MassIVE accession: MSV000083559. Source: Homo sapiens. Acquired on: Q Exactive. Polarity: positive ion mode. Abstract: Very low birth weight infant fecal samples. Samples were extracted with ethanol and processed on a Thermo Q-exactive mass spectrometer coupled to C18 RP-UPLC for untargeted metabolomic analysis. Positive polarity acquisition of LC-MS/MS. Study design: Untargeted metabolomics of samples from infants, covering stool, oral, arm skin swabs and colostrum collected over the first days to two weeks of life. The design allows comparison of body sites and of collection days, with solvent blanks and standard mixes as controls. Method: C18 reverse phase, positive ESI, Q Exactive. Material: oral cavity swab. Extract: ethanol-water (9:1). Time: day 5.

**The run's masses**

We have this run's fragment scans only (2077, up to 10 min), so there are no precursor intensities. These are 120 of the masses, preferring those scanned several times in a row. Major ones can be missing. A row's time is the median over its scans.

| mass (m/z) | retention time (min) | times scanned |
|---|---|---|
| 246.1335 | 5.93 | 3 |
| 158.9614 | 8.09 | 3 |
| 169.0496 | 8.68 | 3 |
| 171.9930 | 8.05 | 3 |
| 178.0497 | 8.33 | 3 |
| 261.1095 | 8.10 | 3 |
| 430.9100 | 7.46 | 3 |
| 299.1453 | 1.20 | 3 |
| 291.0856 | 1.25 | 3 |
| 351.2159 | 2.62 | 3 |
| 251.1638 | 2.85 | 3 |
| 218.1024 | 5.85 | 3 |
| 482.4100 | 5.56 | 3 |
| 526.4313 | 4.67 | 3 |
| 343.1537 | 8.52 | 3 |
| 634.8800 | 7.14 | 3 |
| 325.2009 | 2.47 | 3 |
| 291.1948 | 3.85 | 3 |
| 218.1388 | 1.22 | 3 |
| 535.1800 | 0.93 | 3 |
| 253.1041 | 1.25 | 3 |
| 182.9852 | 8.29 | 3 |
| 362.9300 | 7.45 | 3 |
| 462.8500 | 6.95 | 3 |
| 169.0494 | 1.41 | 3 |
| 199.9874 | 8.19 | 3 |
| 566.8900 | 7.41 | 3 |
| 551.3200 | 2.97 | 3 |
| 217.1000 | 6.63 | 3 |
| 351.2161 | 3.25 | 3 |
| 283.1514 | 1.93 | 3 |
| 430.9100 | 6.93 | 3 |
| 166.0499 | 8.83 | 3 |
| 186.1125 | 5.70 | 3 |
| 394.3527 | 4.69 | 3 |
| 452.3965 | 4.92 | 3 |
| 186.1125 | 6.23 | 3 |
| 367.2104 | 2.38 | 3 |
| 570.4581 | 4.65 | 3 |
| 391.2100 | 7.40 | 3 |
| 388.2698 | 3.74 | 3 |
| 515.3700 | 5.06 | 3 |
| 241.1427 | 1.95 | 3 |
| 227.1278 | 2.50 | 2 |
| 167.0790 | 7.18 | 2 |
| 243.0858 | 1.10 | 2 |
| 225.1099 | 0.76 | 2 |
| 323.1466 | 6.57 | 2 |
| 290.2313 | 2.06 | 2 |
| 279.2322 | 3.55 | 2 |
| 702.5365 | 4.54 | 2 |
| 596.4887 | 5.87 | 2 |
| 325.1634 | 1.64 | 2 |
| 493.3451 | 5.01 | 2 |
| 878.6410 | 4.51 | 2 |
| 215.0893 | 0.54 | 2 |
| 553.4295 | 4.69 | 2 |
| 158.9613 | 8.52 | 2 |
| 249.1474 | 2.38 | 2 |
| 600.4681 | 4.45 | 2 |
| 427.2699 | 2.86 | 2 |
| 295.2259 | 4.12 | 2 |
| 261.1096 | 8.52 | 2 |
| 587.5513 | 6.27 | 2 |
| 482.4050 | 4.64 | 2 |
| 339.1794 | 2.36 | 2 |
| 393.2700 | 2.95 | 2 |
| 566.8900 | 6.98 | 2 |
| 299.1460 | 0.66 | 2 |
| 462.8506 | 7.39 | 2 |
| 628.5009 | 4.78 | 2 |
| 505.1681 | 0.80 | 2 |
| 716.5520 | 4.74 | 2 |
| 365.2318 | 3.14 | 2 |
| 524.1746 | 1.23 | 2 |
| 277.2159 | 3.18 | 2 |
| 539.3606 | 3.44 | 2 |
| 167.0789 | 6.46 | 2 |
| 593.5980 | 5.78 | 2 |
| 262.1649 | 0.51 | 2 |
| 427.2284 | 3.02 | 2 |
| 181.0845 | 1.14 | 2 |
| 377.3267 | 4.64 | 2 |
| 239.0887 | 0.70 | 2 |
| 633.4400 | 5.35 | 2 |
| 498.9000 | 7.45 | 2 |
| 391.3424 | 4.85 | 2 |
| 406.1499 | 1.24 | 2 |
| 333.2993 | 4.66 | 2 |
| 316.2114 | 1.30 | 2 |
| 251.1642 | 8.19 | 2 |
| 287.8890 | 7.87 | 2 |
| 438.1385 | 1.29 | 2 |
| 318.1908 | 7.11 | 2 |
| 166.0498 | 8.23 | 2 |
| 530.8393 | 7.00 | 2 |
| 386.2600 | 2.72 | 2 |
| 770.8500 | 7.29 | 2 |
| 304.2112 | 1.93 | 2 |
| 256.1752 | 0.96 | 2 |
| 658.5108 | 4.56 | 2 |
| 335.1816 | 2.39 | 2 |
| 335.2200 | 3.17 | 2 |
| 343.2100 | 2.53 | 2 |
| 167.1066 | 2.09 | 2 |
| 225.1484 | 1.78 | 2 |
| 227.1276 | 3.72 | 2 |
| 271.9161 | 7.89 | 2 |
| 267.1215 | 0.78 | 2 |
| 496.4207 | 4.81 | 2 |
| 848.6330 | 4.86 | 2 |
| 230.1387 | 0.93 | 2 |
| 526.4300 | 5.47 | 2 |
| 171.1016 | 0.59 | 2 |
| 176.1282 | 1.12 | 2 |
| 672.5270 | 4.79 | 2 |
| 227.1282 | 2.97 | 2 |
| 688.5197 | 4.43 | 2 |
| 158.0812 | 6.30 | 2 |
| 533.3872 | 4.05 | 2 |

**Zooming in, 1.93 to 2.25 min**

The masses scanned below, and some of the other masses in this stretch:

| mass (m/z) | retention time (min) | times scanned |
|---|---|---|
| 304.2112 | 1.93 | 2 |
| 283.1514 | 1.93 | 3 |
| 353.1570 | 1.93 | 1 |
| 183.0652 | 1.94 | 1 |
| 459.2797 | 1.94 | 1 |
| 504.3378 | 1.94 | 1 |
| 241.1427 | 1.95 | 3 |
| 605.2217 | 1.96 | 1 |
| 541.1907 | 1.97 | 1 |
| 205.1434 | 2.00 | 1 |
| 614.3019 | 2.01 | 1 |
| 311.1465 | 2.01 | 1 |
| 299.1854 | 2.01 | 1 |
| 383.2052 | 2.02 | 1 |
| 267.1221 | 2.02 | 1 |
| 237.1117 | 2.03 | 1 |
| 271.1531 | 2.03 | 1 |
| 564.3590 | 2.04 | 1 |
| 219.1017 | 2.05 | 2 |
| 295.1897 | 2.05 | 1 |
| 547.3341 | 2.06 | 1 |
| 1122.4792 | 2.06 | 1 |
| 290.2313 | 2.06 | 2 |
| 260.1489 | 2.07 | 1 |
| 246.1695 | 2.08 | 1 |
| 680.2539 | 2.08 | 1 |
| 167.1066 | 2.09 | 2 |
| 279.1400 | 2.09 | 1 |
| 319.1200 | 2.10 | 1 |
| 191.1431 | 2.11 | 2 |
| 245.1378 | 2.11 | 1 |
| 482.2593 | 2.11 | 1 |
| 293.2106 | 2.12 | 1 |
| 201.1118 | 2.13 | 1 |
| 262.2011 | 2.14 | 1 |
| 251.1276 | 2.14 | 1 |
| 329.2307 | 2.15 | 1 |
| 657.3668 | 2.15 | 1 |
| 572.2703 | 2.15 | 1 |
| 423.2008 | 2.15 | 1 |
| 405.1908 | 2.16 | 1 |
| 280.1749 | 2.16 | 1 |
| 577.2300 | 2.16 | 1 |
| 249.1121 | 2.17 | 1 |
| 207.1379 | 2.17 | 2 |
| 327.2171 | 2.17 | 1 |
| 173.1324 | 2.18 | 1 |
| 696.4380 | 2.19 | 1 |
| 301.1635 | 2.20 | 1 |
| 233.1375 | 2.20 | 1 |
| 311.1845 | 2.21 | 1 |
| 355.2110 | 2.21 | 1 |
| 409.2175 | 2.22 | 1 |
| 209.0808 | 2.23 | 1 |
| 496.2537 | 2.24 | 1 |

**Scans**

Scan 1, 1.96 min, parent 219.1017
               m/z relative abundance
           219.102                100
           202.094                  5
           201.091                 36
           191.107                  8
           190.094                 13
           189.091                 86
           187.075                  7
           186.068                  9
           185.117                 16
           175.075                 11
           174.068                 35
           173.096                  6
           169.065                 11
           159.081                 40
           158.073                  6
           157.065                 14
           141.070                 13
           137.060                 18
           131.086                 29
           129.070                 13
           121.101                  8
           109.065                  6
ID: Assigned ions: 201.091 C13H13O2+, 189.091 C12H13O2+, 159.081 C11H11O+, 131.086 C10H11+. Composition C13H15O3+; not identified further. Confidence 1.00.

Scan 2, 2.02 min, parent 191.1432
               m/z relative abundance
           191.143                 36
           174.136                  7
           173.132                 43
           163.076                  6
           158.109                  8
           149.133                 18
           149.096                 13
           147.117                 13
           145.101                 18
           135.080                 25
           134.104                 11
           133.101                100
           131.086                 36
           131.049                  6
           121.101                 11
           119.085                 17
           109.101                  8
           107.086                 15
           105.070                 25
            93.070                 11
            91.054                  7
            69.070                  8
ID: Assigned product ions: 173.132 C13H17+, 131.086 C10H11+, 105.070 C8H9+. Composition C13H19O+; not identified further. Confidence 1.00.

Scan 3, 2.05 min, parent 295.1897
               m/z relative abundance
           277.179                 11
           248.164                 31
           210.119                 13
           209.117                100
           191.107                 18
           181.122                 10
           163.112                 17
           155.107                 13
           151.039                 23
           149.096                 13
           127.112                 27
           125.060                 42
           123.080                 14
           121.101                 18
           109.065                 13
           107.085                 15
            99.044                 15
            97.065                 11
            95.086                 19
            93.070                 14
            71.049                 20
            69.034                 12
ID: Mass differences fit H2O to 277.179. Peaks explained: 209.117 C12H17O3+, 125.060 C7H9O2+. Likely formula C17H26O4 ([M+H]+, ion C17H27O4+). Confidence 0.87.

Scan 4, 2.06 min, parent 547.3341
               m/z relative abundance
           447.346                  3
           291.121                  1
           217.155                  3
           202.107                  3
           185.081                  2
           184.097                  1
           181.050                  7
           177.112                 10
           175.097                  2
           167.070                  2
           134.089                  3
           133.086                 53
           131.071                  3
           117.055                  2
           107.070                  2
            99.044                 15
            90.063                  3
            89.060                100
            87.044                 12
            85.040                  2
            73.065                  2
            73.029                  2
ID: Peaks explained: 99.044 C5H7O2+, 89.060 C4H9O2+. Likely dodecaethylene glycol, OCCOCCOCCOCCOCCOCCOCCOCCOCCOCCOCCOCCO (C24H50O13, [M+H]+). Confidence 0.82. Class: Organooxygen compounds.
Ranked candidates for C24H50O13 [M+H]+: dodecaethylene glycol, OCCOCCOCCOCCOCCOCCOCCOCCOCCOCCOCCOCCO, p=82% | not listed, p=18%

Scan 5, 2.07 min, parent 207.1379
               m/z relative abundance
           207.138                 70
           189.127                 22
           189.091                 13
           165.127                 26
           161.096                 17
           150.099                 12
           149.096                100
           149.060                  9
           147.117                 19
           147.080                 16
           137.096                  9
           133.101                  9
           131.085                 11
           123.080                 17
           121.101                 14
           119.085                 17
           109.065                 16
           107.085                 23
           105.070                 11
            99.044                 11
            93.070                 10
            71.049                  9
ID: Fragments: 189.127 C13H17O+, 165.127 C11H17O+, 147.117 C11H15+, 107.085 C8H11+. Composition C13H19O2+; not identified further. Confidence 1.00.

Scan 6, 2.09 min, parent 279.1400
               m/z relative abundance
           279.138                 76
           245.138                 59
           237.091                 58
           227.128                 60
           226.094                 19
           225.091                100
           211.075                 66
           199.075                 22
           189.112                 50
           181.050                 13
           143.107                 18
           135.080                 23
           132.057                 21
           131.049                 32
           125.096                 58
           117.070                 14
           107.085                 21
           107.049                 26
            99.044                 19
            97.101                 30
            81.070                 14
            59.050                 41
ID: By mass alone: 117.070 C9H9+, 107.085 C8H11+, 97.101 C7H13+, 81.070 C6H9+, 59.050 C3H7O+.

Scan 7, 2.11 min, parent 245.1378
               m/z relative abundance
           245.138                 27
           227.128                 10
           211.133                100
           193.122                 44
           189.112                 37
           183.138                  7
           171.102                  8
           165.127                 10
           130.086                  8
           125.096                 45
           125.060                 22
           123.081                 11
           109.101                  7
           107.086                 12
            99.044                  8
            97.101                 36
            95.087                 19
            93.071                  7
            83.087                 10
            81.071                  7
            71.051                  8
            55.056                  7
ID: Mass differences fit H2O to 227.128. Assigned product ions: 189.112 C9H17O4+, 125.060 C7H9O2+, 97.101 C7H13+. Composition C12H21O5+; not identified further. Confidence 1.00.

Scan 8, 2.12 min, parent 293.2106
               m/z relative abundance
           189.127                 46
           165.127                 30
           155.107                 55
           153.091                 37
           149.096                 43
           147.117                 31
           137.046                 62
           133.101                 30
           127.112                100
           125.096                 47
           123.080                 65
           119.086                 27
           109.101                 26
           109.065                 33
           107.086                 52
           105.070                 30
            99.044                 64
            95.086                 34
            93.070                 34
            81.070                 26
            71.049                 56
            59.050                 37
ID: Composition C18H29O3+; not identified further. May be an in-source fragment. Confidence 1.00.

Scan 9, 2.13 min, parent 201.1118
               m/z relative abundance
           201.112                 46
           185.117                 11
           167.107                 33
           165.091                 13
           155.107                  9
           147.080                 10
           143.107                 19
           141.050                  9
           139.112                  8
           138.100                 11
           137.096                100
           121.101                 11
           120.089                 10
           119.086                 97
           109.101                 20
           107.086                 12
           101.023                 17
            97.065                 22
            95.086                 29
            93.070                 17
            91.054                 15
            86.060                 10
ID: Mass differences fit 2 H2O to 165.091, 3 H2O to 147.080, CH2O2 + H2O to 137.096. Assigned product ions: 137.096 C9H13O+, 119.086 C9H11+, 95.086 C7H11+. Likely formula C10H16O4 ([M+H]+, ion C10H17O4+). Confidence 0.83.

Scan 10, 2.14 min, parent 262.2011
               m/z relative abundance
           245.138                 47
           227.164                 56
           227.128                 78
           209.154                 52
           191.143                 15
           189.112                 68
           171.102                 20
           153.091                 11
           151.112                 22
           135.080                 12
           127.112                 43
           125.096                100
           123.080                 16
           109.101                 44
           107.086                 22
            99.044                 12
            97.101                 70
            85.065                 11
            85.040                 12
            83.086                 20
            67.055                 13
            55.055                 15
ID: Mass differences fit H2O + NH3 to 227.164. Assigned ions: 189.112 C9H17O4+, 97.101 C7H13+. Ion formula probably C13H28NO4+. Confidence 0.55.

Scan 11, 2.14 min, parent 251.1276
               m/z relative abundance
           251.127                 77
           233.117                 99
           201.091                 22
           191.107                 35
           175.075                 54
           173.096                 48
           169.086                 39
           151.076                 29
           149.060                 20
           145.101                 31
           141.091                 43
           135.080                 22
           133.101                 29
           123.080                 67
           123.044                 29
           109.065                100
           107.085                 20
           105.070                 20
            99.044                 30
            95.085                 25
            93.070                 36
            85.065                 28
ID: Peaks explained: 233.117 C14H17O3+, 175.075 C11H11O2+, 109.065 C7H9O+. Composition C14H19O4+; not identified further. Confidence 1.00.

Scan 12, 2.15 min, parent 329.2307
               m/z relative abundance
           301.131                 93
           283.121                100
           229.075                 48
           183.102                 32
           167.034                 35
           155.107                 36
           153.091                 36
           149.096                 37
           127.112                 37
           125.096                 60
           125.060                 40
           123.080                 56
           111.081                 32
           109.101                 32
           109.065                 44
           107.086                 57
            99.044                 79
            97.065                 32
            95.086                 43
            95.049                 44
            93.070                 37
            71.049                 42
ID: Likely formula C18H32O5 ([M+H]+, ion C18H33O5+). Confidence 0.73.

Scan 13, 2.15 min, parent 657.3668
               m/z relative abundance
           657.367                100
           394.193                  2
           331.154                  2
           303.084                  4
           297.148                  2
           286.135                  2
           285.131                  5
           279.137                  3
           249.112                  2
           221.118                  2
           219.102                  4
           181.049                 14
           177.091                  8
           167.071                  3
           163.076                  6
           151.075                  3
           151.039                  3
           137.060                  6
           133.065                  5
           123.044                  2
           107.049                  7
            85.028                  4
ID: Likely HO-PEG14-OH, OCCOCCOCCOCCOCCOCCOCCOCCOCCOCCOCCOCCOCCOCCO (C28H58O15, [M+Na]+). A better scan would help confirm this. Confidence 0.71.
Ranked candidates for C28H58O15 [M+Na]+: HO-PEG14-OH, OCCOCCOCCOCCOCCOCCOCCOCCOCCOCCOCCOCCOCCOCCO, p=71% | not listed, p=29%

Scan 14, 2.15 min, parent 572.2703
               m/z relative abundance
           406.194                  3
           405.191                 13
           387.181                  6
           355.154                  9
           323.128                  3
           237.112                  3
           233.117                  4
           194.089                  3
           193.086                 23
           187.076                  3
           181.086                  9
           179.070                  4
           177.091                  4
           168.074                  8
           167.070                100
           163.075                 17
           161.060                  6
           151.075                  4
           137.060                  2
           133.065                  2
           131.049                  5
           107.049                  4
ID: Assigned product ions: 405.191 C22H29O7+, 193.086 C11H13O3+, 181.086 C10H13O3+, 167.070 C9H11O3+, 163.075 C10H11O2+, 161.060 C10H9O2+. Tentatively Ssioriside, COc1cc(CC(CO)C(COC2OCC(O)C(O)C2O)Cc2cc(OC)c(O)c(OC)c2)cc(OC)c1O or a related isomer (C27H38O12, [M+NH4]+). Confidence 0.69. Class: Lignan glycosides.

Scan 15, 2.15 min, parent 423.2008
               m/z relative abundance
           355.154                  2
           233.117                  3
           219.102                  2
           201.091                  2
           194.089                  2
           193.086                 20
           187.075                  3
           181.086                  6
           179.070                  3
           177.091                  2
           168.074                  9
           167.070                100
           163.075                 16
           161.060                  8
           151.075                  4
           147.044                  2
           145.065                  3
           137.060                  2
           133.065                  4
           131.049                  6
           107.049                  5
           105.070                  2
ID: Peaks explained: 193.086 C11H13O3+, 167.070 C9H11O3+, 163.075 C10H11O2+, 161.060 C10H9O2+. [M+H]+ of C22H30O8; best candidate, uncertain: 5,5'-Dimethoxysecoisolariciresinol, COc1cc(CC(CO)C(CO)Cc2cc(OC)c(O)c(OC)c2)cc(OC)c1O. Confidence 0.56. Class: Dibenzylbutane lignans.
Ranked candidates for C22H30O8 [M+H]+: 5,5'-Dimethoxysecoisolariciresinol, COc1cc(CC(CO)C(CO)Cc2cc(OC)c(O)c(OC)c2)cc(OC)c1O, p=56% | COc1cc(CC(O)C(O)CC(O)CCc2cc(OC)c(O)c(OC)c2)ccc1O, p=4% | not listed, p=40%

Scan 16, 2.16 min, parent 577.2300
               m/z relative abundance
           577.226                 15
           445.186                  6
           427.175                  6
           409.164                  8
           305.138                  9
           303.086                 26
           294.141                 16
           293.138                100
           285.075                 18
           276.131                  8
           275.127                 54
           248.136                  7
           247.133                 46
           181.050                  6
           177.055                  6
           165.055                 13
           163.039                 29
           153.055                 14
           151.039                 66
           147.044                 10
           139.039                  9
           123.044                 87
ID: Peaks explained: 293.138 C16H21O5+, 151.039 C8H7O3+, 123.044 C7H7O2+. Composition C29H37O12+; not identified further. Confidence 0.94.

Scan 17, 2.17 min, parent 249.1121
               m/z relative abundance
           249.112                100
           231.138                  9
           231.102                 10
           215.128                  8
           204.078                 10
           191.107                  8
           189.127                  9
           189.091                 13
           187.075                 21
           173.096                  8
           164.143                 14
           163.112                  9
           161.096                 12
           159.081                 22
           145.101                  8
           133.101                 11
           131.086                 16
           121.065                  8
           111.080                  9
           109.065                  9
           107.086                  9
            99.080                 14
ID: Fragments: 189.091 C12H13O2+, 187.075 C12H11O2+, 161.096 C11H13O+, 159.081 C11H11O+, 131.086 C10H11+, 99.080 C6H11O+. Composition C14H17O4+; not identified further. Confidence 1.00.

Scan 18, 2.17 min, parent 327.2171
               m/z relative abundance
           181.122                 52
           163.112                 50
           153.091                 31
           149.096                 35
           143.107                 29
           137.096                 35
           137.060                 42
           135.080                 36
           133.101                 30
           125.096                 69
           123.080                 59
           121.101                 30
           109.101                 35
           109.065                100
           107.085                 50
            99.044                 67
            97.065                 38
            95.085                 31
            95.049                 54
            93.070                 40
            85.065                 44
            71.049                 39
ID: Fragment formulas: 181.122 C11H17O2+, 163.112 C11H15O+, 109.065 C7H9O+, 107.085 C8H11+, 99.044 C5H7O2+, 95.049 C6H7O+. Likely formula C18H30O5 ([M+H]+, ion C18H31O5+). Confidence 0.87.

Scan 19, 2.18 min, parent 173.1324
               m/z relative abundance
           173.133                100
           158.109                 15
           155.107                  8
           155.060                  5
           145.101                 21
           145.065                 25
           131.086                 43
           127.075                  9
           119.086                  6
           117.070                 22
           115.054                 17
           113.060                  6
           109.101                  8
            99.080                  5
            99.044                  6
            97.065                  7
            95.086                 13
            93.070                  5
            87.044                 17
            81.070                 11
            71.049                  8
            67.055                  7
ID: Fragment formulas: 145.101 C11H13+, 131.086 C10H11+, 117.070 C9H9+. Composition C13H17+; not identified further. Confidence 0.99.

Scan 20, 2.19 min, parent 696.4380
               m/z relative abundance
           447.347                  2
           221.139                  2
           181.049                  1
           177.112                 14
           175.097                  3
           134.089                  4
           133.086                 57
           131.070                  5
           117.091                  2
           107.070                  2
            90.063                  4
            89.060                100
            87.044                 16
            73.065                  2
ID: Fragments: 177.112 C8H17O4+, 89.060 C4H9O2+, 87.044 C4H7O2+. Likely HO-PEG15-OH, OCCOCCOCCOCCOCCOCCOCCOCCOCCOCCOCCOCCOCCOCCOCCO (C30H62O16, [M+NH4]+). Confidence 0.89. Class: Organooxygen compounds.
Ranked candidates for C30H62O16 [M+NH4]+: HO-PEG15-OH, OCCOCCOCCOCCOCCOCCOCCOCCOCCOCCOCCOCCOCCOCCOCCO, p=89% | not listed, p=11%

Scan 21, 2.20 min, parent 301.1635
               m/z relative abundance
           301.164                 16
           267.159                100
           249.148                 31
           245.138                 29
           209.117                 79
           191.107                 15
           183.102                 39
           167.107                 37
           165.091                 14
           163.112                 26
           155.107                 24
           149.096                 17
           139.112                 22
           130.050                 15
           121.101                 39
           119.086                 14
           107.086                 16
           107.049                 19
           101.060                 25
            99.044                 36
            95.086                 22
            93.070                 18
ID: Mass differences fit C6H10O4 to 155.107, C6H10O5 to 139.112. Peaks explained: 245.138 C12H21O5+, 209.117 C12H17O3+, 183.102 C10H15O3+, 167.107 C10H15O2+, 163.112 C11H15O+, 99.044 C5H7O2+. Composition C15H25O6+; not identified further. Confidence 0.93.

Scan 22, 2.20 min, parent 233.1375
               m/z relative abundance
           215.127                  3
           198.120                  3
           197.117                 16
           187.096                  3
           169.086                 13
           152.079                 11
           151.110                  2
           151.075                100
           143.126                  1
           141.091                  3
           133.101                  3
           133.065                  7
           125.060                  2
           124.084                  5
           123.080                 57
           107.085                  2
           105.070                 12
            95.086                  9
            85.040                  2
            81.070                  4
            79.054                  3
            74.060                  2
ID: Assigned ions: 197.117 C11H17O3+, 151.075 C9H11O2+. Likely formula C11H20O5 ([M+H]+, ion C11H21O5+). Confidence 0.98.

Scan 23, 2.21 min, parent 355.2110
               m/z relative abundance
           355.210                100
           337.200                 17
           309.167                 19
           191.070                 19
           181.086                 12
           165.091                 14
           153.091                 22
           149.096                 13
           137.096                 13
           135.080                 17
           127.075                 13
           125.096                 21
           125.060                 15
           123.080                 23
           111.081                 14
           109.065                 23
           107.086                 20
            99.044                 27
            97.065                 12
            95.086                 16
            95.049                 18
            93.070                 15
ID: Ion formula probably C19H31O6+. This ion alone may not settle the call. Confidence 0.76.

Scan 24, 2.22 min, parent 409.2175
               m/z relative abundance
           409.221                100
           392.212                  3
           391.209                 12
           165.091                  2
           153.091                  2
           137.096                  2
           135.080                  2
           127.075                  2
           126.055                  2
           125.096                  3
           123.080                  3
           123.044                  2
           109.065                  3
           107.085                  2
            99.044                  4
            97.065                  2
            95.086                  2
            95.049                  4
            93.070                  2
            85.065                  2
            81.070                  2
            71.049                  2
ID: Peaks explained: 391.209 C20H32NaO6+, 99.044 C5H7O2+. Likely formula C20H34O7 ([M+Na]+, ion C20H34NaO7+). Confidence 0.84.

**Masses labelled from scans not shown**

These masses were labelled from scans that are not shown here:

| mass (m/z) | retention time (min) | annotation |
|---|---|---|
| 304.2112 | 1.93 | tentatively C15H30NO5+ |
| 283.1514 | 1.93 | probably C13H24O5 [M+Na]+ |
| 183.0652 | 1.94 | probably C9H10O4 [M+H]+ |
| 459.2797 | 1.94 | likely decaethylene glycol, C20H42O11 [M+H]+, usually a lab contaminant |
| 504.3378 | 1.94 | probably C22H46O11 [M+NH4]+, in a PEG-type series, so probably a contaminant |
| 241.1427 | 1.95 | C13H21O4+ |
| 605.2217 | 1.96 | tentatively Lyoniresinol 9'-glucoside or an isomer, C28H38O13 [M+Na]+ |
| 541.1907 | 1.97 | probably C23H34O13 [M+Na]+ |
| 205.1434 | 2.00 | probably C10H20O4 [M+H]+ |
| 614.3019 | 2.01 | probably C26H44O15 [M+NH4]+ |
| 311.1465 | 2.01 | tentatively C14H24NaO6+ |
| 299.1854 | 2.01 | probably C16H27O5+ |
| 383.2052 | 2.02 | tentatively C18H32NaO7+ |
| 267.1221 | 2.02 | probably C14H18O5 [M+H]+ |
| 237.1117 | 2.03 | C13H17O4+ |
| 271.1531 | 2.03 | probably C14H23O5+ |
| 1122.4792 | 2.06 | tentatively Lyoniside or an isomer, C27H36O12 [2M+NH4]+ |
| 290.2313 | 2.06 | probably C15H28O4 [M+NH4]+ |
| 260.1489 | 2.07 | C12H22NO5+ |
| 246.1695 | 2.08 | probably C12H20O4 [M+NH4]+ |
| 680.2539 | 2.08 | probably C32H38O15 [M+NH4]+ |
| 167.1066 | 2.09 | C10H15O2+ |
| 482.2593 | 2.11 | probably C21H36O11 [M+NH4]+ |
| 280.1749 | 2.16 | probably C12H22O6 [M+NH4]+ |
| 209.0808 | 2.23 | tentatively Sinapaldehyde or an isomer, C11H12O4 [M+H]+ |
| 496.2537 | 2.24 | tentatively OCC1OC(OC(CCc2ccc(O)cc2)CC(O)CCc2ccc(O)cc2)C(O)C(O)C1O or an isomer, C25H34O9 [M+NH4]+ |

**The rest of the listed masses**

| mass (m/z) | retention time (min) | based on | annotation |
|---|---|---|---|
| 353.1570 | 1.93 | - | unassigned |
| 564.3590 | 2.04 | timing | probably [M+NH4]+ of the molecule that gives 547.3341 (likely dodecaethylene glycol), usually a lab contaminant |
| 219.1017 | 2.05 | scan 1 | C13H15O3+ |
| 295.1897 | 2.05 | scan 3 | probably C17H26O4 [M+H]+ |
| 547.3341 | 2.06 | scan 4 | likely dodecaethylene glycol, C24H50O13 [M+H]+, usually a lab contaminant |
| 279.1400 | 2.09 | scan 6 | unassigned |
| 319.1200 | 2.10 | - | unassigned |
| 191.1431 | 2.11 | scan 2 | C13H19O+ |
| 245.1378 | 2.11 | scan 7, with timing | probably [M+H-H2O]+ of the molecule that gives 280.1749 (C12H22O6) |
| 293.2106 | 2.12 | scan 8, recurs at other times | C18H29O3+ (perhaps background, or a peak's tail) |
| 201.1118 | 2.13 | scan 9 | probably C10H16O4 [M+H]+ |
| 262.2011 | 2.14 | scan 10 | tentatively C13H28NO4+ |
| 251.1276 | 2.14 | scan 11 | C14H19O4+ |
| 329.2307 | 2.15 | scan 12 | probably C18H32O5 [M+H]+ |
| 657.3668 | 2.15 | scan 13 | likely HO-PEG14-OH, C28H58O15 [M+Na]+, usually a lab contaminant |
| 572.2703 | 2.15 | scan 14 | tentatively Ssioriside or an isomer, C27H38O12 [M+NH4]+ |
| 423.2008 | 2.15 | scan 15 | tentatively 5,5'-Dimethoxysecoisolariciresinol, C22H30O8 [M+H]+ |
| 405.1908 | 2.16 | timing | probably [M+H-H2O]+ of the molecule that gives 423.2008 (tentatively 5,5'-Dimethoxysecoisolariciresinol) |
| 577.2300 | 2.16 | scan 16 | C29H37O12+ |
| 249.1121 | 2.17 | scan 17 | C14H17O4+ |
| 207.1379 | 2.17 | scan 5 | C13H19O2+ |
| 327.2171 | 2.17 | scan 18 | probably C18H30O5 [M+H]+ |
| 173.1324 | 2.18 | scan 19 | C13H17+ |
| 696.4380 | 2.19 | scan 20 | likely HO-PEG15-OH, C30H62O16 [M+NH4]+, usually a lab contaminant |
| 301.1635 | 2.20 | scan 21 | C15H25O6+ |
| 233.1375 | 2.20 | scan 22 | probably C11H20O5 [M+H]+ |
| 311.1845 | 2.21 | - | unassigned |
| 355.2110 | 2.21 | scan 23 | tentatively C19H31O6+ |
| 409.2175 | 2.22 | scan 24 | probably C20H34O7 [M+Na]+ |

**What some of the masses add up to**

- At 2.06 min, 2 masses probably come from one molecule, likely dodecaethylene glycol (C24H50O13), usually a lab contaminant: 547.3341 [M+H]+ and 564.3590 [M+NH4]+.
- At 2.15 min, 2 masses probably come from one molecule, tentatively 5,5'-Dimethoxysecoisolariciresinol (C22H30O8): 423.2008 [M+H]+ and 405.1908 [M+H-H2O]+.
- At 2.16 min, 2 masses probably come from one molecule, C12H22O6: 280.1749 [M+NH4]+ and 245.1378 [M+H-H2O]+.